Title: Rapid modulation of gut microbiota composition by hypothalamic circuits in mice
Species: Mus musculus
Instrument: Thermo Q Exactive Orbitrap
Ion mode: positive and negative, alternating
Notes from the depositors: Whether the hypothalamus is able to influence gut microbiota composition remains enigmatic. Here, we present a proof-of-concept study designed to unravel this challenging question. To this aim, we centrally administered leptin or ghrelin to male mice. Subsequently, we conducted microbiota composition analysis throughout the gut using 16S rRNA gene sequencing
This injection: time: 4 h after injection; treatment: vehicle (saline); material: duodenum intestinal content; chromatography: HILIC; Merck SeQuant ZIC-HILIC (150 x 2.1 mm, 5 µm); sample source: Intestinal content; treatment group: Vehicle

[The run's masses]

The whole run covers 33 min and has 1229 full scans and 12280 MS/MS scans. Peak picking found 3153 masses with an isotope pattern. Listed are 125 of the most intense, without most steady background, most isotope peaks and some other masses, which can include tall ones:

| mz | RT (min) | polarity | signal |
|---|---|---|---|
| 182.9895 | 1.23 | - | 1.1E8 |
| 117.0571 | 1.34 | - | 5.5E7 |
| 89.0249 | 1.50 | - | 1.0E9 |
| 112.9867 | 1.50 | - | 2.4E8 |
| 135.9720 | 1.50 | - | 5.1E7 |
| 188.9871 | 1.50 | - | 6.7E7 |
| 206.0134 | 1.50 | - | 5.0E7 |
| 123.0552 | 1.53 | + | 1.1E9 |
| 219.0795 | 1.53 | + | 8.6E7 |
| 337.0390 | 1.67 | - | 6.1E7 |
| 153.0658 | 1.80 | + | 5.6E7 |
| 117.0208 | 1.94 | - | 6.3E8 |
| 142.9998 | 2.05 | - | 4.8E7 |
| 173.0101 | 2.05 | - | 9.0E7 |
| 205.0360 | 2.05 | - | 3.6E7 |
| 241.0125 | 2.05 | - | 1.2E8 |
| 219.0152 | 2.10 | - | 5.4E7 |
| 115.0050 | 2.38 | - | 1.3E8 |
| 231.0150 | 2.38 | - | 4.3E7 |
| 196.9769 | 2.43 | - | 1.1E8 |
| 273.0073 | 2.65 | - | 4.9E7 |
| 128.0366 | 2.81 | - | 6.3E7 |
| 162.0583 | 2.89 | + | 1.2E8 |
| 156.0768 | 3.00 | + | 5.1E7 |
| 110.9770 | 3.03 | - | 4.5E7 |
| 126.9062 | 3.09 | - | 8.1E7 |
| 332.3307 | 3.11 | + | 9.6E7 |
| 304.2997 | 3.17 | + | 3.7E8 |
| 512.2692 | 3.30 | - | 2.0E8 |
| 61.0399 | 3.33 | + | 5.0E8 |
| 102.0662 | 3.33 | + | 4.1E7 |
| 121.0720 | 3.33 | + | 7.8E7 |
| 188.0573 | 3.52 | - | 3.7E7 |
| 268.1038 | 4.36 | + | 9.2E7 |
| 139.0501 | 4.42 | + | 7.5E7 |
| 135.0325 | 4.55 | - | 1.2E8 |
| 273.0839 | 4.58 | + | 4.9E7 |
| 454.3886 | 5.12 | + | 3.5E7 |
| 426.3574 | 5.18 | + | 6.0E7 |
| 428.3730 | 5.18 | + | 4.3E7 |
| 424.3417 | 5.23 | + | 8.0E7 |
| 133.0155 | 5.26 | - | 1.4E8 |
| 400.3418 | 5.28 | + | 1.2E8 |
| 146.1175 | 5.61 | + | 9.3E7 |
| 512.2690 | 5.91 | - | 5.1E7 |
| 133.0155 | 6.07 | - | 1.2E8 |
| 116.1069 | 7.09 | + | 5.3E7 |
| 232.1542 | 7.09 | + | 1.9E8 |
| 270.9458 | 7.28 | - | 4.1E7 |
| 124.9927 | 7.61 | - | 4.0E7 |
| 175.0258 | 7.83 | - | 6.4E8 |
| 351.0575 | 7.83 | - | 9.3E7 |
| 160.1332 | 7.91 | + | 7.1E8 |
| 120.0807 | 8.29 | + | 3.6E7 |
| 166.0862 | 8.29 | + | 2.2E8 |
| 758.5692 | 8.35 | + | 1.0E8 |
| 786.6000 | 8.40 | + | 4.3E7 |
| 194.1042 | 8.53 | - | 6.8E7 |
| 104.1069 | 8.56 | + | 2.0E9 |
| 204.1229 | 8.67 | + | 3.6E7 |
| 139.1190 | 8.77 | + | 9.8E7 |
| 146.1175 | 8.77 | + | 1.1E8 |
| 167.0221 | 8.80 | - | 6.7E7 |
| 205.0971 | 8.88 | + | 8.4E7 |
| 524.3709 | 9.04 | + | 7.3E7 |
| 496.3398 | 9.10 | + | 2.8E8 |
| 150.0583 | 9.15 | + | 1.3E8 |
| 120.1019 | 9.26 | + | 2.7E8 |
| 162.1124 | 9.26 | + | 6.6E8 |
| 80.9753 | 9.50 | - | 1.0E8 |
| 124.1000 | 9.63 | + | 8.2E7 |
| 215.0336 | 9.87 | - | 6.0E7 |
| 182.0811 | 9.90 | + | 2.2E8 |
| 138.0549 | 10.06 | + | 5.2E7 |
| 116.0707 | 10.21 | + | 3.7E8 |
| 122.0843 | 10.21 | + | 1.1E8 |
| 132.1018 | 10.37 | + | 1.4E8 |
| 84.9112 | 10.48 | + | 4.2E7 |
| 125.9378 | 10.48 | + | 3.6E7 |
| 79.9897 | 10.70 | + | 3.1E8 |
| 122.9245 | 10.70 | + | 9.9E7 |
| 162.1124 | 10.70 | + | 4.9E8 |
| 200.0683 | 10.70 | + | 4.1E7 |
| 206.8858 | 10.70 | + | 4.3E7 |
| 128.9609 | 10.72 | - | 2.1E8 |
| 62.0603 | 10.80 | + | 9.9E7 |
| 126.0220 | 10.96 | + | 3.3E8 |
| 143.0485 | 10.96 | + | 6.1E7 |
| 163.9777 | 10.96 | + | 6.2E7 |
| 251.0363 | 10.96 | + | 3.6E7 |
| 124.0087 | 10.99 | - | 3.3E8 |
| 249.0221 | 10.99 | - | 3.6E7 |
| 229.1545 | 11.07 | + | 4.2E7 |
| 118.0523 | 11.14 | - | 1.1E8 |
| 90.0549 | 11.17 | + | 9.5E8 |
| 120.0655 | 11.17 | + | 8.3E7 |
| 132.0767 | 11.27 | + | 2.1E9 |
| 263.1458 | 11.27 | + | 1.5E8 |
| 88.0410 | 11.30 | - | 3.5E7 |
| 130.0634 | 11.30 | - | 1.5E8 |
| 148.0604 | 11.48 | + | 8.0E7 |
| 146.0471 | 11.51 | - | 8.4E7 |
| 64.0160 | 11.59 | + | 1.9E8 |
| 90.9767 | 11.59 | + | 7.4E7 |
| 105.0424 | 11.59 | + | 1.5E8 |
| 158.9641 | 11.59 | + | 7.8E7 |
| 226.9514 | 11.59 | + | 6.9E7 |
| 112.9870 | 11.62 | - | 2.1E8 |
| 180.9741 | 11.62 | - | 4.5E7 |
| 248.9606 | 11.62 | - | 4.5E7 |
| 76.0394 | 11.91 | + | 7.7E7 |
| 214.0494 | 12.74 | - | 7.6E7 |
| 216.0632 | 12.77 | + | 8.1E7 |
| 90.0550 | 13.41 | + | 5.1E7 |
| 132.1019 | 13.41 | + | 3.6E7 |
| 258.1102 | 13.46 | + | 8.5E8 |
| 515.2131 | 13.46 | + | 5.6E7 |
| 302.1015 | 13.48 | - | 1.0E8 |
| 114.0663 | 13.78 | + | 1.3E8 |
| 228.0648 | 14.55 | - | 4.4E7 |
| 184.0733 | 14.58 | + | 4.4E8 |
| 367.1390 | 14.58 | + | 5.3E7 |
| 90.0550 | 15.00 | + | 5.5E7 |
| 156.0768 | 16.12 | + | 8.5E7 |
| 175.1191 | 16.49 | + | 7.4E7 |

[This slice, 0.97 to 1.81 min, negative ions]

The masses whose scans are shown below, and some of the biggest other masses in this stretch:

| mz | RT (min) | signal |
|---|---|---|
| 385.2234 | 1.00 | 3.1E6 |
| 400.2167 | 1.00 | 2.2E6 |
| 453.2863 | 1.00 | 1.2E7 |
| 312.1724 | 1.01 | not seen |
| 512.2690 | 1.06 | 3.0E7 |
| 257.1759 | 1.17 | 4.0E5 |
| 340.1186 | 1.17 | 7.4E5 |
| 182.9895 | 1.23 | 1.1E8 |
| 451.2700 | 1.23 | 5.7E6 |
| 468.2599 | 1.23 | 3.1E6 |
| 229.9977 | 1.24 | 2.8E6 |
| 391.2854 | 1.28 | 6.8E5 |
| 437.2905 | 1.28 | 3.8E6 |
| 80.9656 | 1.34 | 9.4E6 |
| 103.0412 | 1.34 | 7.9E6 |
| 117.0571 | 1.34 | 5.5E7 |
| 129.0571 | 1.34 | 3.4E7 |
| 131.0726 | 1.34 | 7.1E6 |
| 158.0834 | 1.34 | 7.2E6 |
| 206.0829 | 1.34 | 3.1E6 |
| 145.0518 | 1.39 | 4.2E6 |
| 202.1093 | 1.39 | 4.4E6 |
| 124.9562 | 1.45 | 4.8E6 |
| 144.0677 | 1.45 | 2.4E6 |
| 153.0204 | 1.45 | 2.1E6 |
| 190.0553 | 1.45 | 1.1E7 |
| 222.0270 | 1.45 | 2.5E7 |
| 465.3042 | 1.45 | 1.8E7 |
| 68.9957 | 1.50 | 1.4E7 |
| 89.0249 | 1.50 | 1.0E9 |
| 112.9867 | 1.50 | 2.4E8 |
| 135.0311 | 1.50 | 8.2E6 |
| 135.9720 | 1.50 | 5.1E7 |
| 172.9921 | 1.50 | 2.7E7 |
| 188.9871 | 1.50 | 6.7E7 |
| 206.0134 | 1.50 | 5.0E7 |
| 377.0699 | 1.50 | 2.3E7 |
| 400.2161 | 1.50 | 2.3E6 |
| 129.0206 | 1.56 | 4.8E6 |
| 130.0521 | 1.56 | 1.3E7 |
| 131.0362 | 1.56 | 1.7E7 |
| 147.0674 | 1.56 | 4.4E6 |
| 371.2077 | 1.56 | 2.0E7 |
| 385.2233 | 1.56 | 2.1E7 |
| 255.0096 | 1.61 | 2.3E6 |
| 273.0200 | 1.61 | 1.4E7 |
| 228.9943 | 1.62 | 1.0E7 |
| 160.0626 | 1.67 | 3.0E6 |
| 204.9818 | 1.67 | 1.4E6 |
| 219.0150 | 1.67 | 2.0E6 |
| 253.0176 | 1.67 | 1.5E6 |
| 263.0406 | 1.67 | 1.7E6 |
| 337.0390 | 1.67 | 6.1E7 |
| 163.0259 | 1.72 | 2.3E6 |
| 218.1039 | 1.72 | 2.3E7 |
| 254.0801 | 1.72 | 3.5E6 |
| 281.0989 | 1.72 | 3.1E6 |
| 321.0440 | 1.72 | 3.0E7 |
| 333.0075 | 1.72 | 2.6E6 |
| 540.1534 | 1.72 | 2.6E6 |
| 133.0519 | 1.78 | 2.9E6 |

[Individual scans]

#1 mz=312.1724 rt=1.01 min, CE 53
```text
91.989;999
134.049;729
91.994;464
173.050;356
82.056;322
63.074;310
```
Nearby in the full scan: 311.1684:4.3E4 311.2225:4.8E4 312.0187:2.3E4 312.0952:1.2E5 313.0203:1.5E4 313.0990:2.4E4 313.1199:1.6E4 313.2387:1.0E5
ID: Best ion formula, uncertain: C17H27O3S-. The selected precursor is its M+1 isotope peak.

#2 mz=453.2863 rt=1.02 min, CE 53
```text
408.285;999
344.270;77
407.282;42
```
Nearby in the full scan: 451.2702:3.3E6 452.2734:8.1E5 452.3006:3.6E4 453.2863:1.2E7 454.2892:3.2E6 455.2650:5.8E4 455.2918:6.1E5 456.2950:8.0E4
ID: Best ion formula, uncertain: C25H41O7-.

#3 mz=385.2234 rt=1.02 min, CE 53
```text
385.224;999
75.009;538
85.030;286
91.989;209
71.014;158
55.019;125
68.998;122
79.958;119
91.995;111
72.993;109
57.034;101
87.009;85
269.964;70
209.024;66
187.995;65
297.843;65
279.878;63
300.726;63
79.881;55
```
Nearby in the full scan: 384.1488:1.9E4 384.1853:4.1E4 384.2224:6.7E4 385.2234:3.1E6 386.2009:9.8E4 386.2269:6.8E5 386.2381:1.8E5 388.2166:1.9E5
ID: Best ion formula, uncertain: C20H33O7-. Confidence 0.67.
Peaks: 55.019: C3H3O-; 57.034: C3H5O-; 68.998: C3HO2-; 71.014: C3H3O2-; 72.993: C2HO3-; 75.009: C2H3O3-; 85.030: C4H5O2-; 87.009: C3H3O3-; 385.224: C20H33O7- (precursor)

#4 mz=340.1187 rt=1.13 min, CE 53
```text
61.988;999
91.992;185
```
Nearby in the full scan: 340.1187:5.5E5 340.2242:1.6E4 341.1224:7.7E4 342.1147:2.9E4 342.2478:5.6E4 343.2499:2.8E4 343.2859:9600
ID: Formula candidates: C19H18NO5-, score 0.73. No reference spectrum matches.

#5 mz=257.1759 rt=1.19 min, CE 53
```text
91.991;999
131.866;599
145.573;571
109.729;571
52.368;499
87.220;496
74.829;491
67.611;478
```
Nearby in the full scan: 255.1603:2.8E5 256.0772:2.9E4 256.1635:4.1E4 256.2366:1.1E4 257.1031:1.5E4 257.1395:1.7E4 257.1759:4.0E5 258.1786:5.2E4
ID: Best ion formula, uncertain: C14H25O4-. A better scan would help confirm this. Much of the strong signal is not assigned to this ion.

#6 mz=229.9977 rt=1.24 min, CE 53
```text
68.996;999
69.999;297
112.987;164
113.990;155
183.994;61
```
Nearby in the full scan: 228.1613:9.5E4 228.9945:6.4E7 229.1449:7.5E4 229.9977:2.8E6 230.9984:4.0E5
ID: The ion is C4H3F6O4-. The selected precursor is its M+1 isotope peak. Confidence 0.96.

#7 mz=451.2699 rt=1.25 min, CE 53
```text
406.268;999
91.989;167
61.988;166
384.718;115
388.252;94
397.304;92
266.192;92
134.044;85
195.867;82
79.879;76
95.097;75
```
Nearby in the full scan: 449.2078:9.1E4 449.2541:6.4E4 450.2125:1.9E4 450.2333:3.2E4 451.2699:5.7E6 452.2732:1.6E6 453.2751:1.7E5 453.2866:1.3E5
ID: The ion is C25H39O7-. A better scan would help confirm this. Much of the strong signal is not assigned to this ion.

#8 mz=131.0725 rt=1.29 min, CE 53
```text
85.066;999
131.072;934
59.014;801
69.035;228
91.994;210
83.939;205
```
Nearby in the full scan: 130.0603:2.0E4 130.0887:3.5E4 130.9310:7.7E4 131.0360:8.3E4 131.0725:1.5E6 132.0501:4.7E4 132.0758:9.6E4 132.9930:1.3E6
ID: Losses from the precursor: CH2O2 to 85.066. Fragments with one fitting formula: 85.066 C5H9O-, 69.035 C4H5O-, 59.014 C2H3O2-. No confident formula. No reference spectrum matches.

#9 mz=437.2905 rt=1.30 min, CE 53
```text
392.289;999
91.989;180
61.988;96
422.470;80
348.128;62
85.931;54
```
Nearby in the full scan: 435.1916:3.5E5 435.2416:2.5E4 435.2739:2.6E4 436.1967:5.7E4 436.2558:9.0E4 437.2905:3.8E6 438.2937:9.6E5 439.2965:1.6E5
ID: The ion is C25H41O6-. A better scan would help confirm this. Much of the strong signal is not assigned to this ion.

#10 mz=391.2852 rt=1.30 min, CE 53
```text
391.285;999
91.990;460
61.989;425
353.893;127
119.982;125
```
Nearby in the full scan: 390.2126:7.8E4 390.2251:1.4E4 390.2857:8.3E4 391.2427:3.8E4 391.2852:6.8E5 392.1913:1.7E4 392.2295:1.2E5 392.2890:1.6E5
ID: Best ion formula, uncertain: C24H39O4-.

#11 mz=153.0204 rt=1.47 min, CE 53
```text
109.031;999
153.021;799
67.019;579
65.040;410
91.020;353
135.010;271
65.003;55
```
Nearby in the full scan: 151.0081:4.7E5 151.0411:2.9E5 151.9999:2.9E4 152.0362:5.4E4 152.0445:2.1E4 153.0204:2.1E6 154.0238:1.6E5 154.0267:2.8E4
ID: Ion C7H5O4-, likely [M-H]- of C7H6O4; structure open. Confidence 0.91.
Structure candidates for C7H6O4 [M-H]-, most likely first: 3,5-dihydroxybenzoic acid, O=C(O)c1cc(O)cc(O)c1: 0.13; 2,4-Dihydroxybenzoic acid, O=C(O)c1ccc(O)cc1O: 0.08; 2,6-Dihydroxybenzoic acid, O=C(O)c1c(O)cccc1O: 0.07; not listed: 0.72
Peaks: 65.003: C4HO- (loss of C3H4O3); 65.040: C5H5- (loss of C2O4); 67.019: C4H3O- (loss of C3H2O3); 153.021: C7H5O4- (precursor)

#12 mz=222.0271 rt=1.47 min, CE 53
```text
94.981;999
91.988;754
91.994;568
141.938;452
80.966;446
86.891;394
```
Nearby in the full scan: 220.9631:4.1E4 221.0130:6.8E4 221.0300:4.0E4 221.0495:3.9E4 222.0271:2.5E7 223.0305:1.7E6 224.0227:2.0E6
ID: Likely inorganic or metal-containing ion. Confidence 0.65.

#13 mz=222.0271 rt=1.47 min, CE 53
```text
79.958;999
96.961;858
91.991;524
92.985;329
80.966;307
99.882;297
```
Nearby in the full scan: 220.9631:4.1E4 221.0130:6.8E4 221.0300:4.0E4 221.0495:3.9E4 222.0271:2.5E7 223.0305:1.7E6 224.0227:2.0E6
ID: Likely inorganic or metal-containing ion. Confidence 0.80.

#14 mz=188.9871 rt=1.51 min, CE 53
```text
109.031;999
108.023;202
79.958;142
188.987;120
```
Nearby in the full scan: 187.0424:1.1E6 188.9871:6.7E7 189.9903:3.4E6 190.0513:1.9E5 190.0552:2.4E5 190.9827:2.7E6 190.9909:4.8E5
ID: Ion C6H5O5S-, likely [M-H]- of C6H6O5S; structure open.

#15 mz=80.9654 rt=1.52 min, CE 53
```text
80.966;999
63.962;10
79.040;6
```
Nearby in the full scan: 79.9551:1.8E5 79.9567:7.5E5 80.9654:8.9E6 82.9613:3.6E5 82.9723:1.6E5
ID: Best ion formula, uncertain: HO3S-. Possibly formed in the source. Confidence 0.90.

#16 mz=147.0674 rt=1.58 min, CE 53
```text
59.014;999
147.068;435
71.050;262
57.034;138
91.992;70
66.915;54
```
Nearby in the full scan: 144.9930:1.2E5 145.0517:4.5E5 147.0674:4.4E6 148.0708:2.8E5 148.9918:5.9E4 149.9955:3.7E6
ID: Best ion formula, uncertain: C6H11O4-. Confidence 0.88.
Structure candidates for C6H12O4 [M-H]-, most likely first: Mevalonate, CC(O)(CCO)CC(=O)O: 0.18; hex-4-ene-1,2,3,4-tetrol, CC=C(O)C(O)C(O)CO: 0.03; not listed: 0.79
Peaks: 57.034: C3H5O- (loss of C3H6O3); 59.014: C2H3O2- (loss of C4H8O2); 71.050: C4H7O- (loss of C2H4O3); 147.068: C6H11O4- (precursor)

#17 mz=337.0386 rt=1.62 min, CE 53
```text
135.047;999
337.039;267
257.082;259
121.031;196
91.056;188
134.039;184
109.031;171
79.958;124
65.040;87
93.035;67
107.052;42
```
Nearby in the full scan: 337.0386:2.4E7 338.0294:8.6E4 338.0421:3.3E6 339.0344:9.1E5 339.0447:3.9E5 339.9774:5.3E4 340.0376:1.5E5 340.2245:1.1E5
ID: Ion C15H13O7S-, likely [M-H]- of C15H14O7S; structure open.

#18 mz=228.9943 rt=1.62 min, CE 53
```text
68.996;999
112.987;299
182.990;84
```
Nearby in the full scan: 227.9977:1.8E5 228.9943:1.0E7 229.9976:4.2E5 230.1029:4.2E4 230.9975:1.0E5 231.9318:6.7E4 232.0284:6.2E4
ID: Best ion formula, uncertain: C4H3F6O4-. Confidence 0.84.
Peaks: 68.996: CF3- (loss of C3H3F3O4); 182.990: C3HF6O2- (loss of CH2O2)

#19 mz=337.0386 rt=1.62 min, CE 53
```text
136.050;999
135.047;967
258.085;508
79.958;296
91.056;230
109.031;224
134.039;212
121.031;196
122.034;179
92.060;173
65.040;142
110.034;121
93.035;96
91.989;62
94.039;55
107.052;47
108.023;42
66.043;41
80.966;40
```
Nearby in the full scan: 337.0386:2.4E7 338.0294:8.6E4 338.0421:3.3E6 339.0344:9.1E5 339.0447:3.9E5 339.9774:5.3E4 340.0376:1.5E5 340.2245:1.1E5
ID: The ion is C15H13O7S-. A better scan would help confirm this. Much of the strong signal is not assigned to this ion.

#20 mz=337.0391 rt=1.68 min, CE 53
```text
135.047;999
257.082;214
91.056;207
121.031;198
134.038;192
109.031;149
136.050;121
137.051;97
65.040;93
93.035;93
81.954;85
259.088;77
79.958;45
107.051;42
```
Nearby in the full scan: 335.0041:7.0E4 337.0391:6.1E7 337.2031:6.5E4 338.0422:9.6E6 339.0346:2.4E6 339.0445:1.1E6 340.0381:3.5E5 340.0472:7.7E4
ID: Ion C15H13O7S-, likely [M-H]- of C15H14O7S; structure open. Much of the strong signal is not assigned to this ion.

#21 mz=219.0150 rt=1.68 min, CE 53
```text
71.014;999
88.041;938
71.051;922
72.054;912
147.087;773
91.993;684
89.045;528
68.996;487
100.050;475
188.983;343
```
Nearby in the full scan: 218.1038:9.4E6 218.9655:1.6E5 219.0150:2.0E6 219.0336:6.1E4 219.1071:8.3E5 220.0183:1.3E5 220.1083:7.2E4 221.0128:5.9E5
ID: Best ion formula, uncertain: C7H7O8-. This ion alone may not settle the call. Much of the strong signal is not assigned to this ion.

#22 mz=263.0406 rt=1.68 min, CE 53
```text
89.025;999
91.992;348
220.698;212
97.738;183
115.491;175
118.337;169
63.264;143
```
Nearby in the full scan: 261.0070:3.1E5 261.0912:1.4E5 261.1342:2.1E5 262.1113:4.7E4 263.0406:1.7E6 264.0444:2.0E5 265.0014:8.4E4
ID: Best ion formula, uncertain: C9H11O9-. A better scan would help confirm this.

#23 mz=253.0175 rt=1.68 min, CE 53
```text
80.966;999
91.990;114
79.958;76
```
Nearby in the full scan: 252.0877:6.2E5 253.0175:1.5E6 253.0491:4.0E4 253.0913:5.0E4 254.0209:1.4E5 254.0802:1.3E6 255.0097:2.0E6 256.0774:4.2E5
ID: Tentatively menadione sulfonic acid, CC1(S(=O)(=O)O)CC(=O)c2ccccc2C1=O (C11H10O5S, [M-H]-). Confidence 0.67. Likely class: Naphthalenes.
Structure candidates for C11H10O5S [M-H]-, most likely first: menadione sulfonic acid, CC1(S(=O)(=O)O)CC(=O)c2ccccc2C1=O: 0.67; (2-methyl-1,4-dioxo-3H-naphthalen-2-yl) hydrogen sulfite, CC1(OS(=O)O)CC(=O)c2ccccc2C1=O: 0.03; not listed: 0.30
Peaks: 80.966: HO3S- (loss of C11H8O2)

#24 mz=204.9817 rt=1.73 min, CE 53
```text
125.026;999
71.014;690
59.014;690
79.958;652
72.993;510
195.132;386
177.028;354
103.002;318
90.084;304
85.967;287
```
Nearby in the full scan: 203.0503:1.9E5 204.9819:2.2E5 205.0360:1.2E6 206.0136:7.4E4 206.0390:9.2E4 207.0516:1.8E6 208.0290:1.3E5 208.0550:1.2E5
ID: The ion is C6H5O6S-. A better scan would help confirm this. The spectrum may be mixed.

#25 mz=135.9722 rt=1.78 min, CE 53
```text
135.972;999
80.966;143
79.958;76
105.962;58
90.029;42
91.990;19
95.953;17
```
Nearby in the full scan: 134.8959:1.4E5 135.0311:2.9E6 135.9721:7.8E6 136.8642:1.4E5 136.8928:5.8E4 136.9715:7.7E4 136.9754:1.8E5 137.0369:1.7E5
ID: Likely inorganic or metal-containing ion. A better scan would help confirm this. Confidence 0.78.

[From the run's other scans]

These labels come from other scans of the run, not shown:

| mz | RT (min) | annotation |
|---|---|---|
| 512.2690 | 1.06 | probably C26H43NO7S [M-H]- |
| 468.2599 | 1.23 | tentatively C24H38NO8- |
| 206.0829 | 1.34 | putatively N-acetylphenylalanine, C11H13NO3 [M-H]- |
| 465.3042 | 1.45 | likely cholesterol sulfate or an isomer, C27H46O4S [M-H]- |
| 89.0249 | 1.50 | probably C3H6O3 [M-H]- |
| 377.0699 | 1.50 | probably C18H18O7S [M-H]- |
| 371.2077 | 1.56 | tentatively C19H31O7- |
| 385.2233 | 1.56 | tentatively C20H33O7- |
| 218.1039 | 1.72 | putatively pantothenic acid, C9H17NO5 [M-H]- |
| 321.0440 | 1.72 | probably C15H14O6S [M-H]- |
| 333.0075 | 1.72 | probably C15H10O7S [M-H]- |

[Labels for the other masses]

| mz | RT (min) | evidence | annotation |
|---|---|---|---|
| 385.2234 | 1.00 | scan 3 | tentatively C20H33O7- |
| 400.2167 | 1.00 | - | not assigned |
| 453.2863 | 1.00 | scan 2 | tentatively C25H41O7- |
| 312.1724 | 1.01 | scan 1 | perhaps an isotope peak of C17H27O3S- (not in the survey scan, so doubtful) |
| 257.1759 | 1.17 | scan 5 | tentatively C14H25O4- (the spectrum may be mixed) |
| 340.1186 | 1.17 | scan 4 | not assigned |
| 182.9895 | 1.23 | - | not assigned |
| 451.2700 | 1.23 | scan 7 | probably C25H39O7- (the spectrum may be mixed) |
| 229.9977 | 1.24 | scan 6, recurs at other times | perhaps an isotope peak of C4H3F6O4- (perhaps background, or a peak's tail) |
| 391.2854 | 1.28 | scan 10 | tentatively C24H39O4- |
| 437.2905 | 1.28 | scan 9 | probably C25H41O6- (the spectrum may be mixed) |
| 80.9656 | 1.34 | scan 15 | tentatively HO3S- |
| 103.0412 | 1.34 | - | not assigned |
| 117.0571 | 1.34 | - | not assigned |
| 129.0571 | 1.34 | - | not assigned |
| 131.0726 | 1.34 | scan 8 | not assigned |
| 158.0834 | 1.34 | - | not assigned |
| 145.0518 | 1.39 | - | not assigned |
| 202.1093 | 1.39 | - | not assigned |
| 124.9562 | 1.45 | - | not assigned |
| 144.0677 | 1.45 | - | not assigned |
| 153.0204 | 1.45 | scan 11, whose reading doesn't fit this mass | not assigned |
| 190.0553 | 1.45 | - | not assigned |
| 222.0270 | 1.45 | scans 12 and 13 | probably an inorganic or metal-containing ion |
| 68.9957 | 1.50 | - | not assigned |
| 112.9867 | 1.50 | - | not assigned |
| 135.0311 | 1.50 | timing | probably [M+HCOO]- of the molecule that gives 89.0249 (C3H6O3) |
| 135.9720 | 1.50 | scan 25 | probably an inorganic or metal-containing ion |
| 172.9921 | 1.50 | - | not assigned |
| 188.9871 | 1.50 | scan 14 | probably C6H6O5S [M-H]- |
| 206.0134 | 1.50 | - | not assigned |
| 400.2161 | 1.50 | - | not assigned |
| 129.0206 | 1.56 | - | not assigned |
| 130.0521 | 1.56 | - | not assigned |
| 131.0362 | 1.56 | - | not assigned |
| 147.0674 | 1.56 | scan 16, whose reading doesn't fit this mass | not assigned |
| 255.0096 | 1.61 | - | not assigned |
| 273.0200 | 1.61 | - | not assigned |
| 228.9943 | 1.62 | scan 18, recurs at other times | tentatively C4H3F6O4- (perhaps background, or a peak's tail) |
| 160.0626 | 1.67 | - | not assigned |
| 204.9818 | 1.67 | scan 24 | probably C6H5O6S- (the spectrum may be mixed) |
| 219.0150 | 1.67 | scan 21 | tentatively C7H7O8- (the spectrum may be mixed) |
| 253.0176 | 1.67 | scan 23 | tentatively menadione sulfonic acid, C11H10O5S [M-H]- |
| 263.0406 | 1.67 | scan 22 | tentatively C9H11O9- |
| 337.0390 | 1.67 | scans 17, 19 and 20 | probably C15H14O7S [M-H]- |
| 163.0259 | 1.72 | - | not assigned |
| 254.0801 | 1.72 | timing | probably [M+Cl]- of the molecule that gives 218.1039 (putatively pantothenic acid) |
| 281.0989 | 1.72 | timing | probably [M+NO3]- of the molecule that gives 218.1039 (putatively pantothenic acid) |
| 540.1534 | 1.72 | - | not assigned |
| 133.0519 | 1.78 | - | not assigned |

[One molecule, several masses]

- At 1.50 min, 2 masses probably come from one molecule, C3H6O3: 89.0249 [M-H]- and 135.0311 [M+HCOO]-.
- At 1.72 min, 3 masses probably come from one molecule, putatively pantothenic acid (C9H17NO5): 218.1039 [M-H]-, 254.0801 [M+Cl]- and 281.0989 [M+NO3]-.